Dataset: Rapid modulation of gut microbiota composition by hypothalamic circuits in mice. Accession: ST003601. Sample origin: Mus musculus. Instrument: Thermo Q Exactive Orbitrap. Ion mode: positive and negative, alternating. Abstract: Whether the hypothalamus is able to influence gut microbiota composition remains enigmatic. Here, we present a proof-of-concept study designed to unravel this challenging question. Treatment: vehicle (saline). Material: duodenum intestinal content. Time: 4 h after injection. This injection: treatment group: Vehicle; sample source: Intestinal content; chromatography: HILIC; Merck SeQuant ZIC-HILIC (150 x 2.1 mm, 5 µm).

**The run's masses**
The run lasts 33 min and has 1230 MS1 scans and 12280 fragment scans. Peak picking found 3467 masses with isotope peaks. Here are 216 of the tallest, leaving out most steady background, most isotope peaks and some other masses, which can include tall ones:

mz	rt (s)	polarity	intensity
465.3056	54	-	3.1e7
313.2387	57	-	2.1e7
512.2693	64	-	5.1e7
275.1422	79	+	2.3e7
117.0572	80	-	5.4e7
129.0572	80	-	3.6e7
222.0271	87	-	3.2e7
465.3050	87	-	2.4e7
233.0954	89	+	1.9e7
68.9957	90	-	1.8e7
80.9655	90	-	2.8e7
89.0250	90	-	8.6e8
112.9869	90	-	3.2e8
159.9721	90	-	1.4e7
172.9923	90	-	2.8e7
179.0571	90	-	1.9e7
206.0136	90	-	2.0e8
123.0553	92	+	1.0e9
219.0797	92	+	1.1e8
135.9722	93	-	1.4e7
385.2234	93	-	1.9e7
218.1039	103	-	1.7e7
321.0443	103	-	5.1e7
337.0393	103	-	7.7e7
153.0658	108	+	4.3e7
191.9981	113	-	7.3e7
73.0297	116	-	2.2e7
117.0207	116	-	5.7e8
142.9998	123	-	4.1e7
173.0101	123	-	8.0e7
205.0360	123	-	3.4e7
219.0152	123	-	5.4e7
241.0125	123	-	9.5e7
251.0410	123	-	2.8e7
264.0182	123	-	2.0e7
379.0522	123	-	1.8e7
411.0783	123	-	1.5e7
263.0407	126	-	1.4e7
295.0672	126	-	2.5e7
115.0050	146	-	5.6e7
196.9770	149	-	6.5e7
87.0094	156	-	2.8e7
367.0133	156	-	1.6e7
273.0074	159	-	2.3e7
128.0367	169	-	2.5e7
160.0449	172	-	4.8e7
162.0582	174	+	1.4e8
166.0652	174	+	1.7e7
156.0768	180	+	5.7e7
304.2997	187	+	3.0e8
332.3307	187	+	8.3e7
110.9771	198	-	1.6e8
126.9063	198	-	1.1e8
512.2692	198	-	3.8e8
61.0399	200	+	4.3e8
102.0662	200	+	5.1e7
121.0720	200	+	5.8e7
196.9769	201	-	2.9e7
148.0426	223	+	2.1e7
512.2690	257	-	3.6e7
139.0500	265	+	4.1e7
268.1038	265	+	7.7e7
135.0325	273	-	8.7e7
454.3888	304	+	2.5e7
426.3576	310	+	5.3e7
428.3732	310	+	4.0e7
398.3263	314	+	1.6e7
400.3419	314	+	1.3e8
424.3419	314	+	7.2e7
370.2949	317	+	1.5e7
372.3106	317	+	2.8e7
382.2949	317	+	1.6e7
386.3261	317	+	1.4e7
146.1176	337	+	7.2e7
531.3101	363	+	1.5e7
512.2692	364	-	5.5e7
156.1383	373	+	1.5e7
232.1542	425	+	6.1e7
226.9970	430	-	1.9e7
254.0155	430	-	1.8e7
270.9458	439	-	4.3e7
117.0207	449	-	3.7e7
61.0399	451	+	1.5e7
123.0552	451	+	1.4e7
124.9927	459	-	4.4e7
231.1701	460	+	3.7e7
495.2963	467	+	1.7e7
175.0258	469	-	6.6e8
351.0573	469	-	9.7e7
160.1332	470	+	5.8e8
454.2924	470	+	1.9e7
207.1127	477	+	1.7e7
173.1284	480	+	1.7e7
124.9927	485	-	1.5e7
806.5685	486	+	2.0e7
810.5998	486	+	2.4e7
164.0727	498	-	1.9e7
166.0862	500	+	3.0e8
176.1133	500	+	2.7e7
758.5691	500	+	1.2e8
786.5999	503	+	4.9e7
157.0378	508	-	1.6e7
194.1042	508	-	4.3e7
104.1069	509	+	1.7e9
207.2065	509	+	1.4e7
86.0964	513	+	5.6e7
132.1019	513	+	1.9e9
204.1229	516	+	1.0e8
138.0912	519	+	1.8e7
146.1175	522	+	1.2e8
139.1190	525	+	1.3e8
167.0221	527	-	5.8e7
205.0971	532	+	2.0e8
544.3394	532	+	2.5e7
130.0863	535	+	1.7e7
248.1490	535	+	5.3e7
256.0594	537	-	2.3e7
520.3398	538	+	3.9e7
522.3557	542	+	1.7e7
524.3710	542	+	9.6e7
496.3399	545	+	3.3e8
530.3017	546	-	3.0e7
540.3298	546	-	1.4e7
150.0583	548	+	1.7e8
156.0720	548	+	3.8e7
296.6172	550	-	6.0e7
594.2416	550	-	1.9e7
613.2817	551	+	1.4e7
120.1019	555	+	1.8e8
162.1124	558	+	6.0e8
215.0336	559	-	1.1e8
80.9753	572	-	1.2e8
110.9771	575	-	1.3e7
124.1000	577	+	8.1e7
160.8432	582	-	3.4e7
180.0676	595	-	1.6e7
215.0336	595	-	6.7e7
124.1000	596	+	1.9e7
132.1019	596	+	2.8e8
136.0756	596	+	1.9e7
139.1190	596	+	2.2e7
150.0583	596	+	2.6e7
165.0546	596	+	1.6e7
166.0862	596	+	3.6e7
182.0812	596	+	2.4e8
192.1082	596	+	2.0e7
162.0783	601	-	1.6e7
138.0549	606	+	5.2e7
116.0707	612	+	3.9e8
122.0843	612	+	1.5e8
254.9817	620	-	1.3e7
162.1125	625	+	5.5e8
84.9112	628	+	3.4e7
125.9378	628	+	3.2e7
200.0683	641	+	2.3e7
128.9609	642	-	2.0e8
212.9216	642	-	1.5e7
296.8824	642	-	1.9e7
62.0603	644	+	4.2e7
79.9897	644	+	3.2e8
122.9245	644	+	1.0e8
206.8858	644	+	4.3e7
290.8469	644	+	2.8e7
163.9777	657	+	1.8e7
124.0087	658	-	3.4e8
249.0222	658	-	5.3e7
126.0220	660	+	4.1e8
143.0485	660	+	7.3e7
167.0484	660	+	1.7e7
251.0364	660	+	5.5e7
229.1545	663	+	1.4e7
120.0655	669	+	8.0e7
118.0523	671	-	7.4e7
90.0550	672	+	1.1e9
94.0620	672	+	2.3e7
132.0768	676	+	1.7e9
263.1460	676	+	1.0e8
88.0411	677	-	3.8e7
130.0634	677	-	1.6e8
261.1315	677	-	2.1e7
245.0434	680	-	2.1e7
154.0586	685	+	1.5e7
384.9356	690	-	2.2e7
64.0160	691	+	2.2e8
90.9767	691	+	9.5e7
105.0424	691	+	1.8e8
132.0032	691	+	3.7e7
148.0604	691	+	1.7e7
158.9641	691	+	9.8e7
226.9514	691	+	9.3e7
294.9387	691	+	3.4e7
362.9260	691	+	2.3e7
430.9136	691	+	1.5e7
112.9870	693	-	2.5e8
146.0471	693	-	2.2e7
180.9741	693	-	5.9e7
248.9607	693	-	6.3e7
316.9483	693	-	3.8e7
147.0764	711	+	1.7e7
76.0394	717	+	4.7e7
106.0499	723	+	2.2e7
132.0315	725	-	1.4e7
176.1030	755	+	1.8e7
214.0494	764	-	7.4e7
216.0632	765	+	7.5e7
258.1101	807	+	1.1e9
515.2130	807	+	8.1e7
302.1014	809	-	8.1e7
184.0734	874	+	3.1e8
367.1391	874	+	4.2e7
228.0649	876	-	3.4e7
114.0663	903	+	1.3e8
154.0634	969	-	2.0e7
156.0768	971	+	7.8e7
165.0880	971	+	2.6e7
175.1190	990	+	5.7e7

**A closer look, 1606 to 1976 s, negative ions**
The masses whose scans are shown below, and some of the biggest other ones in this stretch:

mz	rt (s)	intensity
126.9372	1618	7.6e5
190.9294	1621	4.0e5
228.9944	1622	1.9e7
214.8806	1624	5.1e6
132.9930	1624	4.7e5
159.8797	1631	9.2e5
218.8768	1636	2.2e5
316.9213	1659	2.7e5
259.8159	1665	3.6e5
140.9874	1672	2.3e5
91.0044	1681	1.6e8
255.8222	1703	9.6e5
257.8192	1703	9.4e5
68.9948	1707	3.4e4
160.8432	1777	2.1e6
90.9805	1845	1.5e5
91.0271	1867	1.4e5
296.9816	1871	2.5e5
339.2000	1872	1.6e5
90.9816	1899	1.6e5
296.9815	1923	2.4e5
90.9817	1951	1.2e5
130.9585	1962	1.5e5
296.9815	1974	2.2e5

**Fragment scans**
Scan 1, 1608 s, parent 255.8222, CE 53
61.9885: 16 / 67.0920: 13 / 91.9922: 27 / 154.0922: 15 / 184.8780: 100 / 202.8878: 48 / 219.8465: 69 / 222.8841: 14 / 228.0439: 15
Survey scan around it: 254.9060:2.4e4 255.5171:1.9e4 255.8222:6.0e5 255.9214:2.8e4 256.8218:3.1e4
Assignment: Likely inorganic or metal-containing ion. Estimated probability 0.80.

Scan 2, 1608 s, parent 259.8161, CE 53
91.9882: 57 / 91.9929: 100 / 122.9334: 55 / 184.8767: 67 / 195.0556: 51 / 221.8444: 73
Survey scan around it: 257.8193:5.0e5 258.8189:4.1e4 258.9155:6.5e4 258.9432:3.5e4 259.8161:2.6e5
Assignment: Likely inorganic or metal-containing ion. This scan alone may not settle the call. Estimated probability 0.78.

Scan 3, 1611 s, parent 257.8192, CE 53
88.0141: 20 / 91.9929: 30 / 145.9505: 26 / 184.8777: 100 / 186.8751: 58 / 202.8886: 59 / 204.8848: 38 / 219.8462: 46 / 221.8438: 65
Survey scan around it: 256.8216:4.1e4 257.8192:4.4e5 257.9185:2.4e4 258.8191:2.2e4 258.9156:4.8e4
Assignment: Likely inorganic or metal-containing ion. Estimated probability 0.80.

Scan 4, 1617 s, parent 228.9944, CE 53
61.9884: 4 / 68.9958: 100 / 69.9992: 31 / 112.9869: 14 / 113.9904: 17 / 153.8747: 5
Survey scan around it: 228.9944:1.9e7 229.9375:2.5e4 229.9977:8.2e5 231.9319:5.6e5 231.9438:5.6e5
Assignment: Composition C4H3F6O4-; not identified further. Estimated probability 0.97. Likely class: Organooxygen compounds. This scan alone may not settle the call.
Peak assignments: 68.9958 CF3- loss of C3H3F3O4

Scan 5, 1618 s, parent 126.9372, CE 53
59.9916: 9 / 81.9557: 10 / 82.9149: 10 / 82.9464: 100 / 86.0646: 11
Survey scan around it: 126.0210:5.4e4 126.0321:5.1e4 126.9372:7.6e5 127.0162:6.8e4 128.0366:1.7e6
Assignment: Likely inorganic or metal-containing ion. Estimated probability 0.65.

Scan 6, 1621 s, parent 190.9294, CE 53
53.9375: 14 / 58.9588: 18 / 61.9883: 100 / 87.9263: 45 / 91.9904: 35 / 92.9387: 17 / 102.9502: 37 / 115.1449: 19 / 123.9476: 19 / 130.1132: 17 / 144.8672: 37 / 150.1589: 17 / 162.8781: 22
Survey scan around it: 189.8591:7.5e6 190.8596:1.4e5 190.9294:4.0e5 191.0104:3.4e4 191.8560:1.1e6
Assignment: Likely inorganic or metal-containing ion. Estimated probability 0.80.

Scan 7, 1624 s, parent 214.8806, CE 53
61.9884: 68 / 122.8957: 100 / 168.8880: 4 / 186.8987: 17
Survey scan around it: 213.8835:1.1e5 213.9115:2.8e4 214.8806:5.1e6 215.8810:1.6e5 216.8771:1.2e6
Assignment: Likely inorganic or metal-containing ion. Estimated probability 0.80.

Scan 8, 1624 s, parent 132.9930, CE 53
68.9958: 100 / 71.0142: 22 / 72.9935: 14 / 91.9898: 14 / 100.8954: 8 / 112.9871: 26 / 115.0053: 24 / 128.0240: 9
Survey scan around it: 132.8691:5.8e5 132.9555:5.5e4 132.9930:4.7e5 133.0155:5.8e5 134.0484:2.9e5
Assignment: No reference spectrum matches. No formula scored well. Low-mass fragments fit 71.0142 C3H3O2-. The spectrum may be mixed.

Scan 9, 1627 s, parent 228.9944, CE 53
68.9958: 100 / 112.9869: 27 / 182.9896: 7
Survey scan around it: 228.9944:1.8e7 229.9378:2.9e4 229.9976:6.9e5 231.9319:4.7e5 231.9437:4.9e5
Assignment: Tentative composition C4H3F6O4-. Estimated probability 0.84.
Peak assignments: 182.9896 C3HF6O2- loss of CH2O2; 68.9958 CF3- loss of C3H3F3O4

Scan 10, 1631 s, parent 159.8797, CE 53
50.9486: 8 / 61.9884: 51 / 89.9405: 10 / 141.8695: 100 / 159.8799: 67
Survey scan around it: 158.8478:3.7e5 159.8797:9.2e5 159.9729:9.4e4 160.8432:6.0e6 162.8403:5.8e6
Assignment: Likely inorganic or metal-containing ion. Estimated probability 0.65.

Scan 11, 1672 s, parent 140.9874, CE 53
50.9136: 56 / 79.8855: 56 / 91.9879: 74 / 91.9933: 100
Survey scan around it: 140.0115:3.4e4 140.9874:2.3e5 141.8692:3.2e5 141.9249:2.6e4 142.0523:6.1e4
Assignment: Likely inorganic or metal-containing ion. Estimated probability 0.65.

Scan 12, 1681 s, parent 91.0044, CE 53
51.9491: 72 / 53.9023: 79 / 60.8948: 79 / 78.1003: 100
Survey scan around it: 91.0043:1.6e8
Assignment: Likely inorganic or metal-containing ion. Estimated probability 0.65.

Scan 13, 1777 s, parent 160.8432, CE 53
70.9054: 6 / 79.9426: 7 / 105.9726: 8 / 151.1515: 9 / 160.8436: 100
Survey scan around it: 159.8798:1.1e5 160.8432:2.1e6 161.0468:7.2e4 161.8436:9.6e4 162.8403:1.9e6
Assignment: Likely inorganic or metal-containing ion. Estimated probability 0.65.

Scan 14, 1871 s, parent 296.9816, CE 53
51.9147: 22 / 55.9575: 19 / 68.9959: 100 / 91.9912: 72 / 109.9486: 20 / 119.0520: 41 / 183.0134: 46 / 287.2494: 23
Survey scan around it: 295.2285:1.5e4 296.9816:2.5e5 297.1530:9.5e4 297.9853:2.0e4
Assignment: Composition C5H4F6NaO6-; not identified further. Another ion of the same compound would help confirm this. Estimated probability 0.90.

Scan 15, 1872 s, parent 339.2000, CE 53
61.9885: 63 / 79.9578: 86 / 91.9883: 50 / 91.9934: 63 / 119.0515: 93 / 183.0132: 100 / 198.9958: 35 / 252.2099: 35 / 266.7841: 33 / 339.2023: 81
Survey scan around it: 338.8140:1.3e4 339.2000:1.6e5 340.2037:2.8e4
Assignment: Tentative composition C19H31O3S-. Estimated probability 0.64.
Peak assignments: 339.2023 C19H31O3S- (precursor); 183.0132 C8H7O3S- loss of C11H24

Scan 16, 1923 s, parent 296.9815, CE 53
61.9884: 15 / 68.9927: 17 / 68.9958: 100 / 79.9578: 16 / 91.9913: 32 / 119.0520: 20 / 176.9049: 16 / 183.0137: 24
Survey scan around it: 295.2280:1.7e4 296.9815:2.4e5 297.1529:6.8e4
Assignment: Composition C5H4F6NaO6-; not identified further. Another ion of the same compound would help confirm this. Estimated probability 0.94.

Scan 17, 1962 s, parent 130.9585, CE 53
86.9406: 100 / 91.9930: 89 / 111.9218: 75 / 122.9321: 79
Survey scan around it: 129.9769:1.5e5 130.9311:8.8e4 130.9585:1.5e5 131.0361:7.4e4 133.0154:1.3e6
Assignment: Likely inorganic or metal-containing ion. Estimated probability 0.65. The spectrum may be mixed.

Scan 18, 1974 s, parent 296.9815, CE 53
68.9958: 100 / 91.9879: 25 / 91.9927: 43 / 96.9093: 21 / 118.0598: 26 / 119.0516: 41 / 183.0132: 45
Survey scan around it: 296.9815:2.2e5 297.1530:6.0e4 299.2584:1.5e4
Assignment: Tentative composition C5H4F6NaO6-. Another ion of the same compound would help confirm this.

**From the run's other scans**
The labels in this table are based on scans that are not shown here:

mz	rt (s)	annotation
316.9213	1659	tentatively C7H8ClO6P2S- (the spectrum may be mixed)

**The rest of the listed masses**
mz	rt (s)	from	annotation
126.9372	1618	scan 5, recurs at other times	probably an inorganic or metal-containing ion (perhaps background, or a peak's tail)
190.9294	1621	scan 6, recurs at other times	probably an inorganic or metal-containing ion (perhaps background, or a peak's tail)
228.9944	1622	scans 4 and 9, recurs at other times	probably C4H3F6O4- (perhaps background, or a peak's tail)
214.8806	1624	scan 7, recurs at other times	probably an inorganic or metal-containing ion (perhaps background, or a peak's tail)
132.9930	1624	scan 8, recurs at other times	not assigned (perhaps background, or a peak's tail)
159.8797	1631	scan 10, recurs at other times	probably an inorganic or metal-containing ion (perhaps background, or a peak's tail)
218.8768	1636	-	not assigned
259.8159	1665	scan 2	probably an inorganic or metal-containing ion
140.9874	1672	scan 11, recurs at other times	probably an inorganic or metal-containing ion (perhaps background, or a peak's tail)
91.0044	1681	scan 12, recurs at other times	probably an inorganic or metal-containing ion (perhaps background, or a peak's tail)
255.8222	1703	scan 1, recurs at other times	probably an inorganic or metal-containing ion (perhaps background, or a peak's tail)
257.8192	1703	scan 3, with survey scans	probably an isotope peak of 255.8222
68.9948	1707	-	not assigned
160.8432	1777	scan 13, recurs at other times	probably an inorganic or metal-containing ion (perhaps background, or a peak's tail)
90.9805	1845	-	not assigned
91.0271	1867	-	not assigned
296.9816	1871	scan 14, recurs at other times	probably C5H4F6NaO6- (perhaps background, or a peak's tail)
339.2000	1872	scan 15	tentatively C19H31O3S-
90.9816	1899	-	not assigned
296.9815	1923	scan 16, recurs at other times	probably C5H4F6NaO6- (perhaps background, or a peak's tail)
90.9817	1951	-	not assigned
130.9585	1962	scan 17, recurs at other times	probably an inorganic or metal-containing ion (perhaps background, or a peak's tail)
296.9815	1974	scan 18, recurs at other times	tentatively C5H4F6NaO6- (perhaps background, or a peak's tail)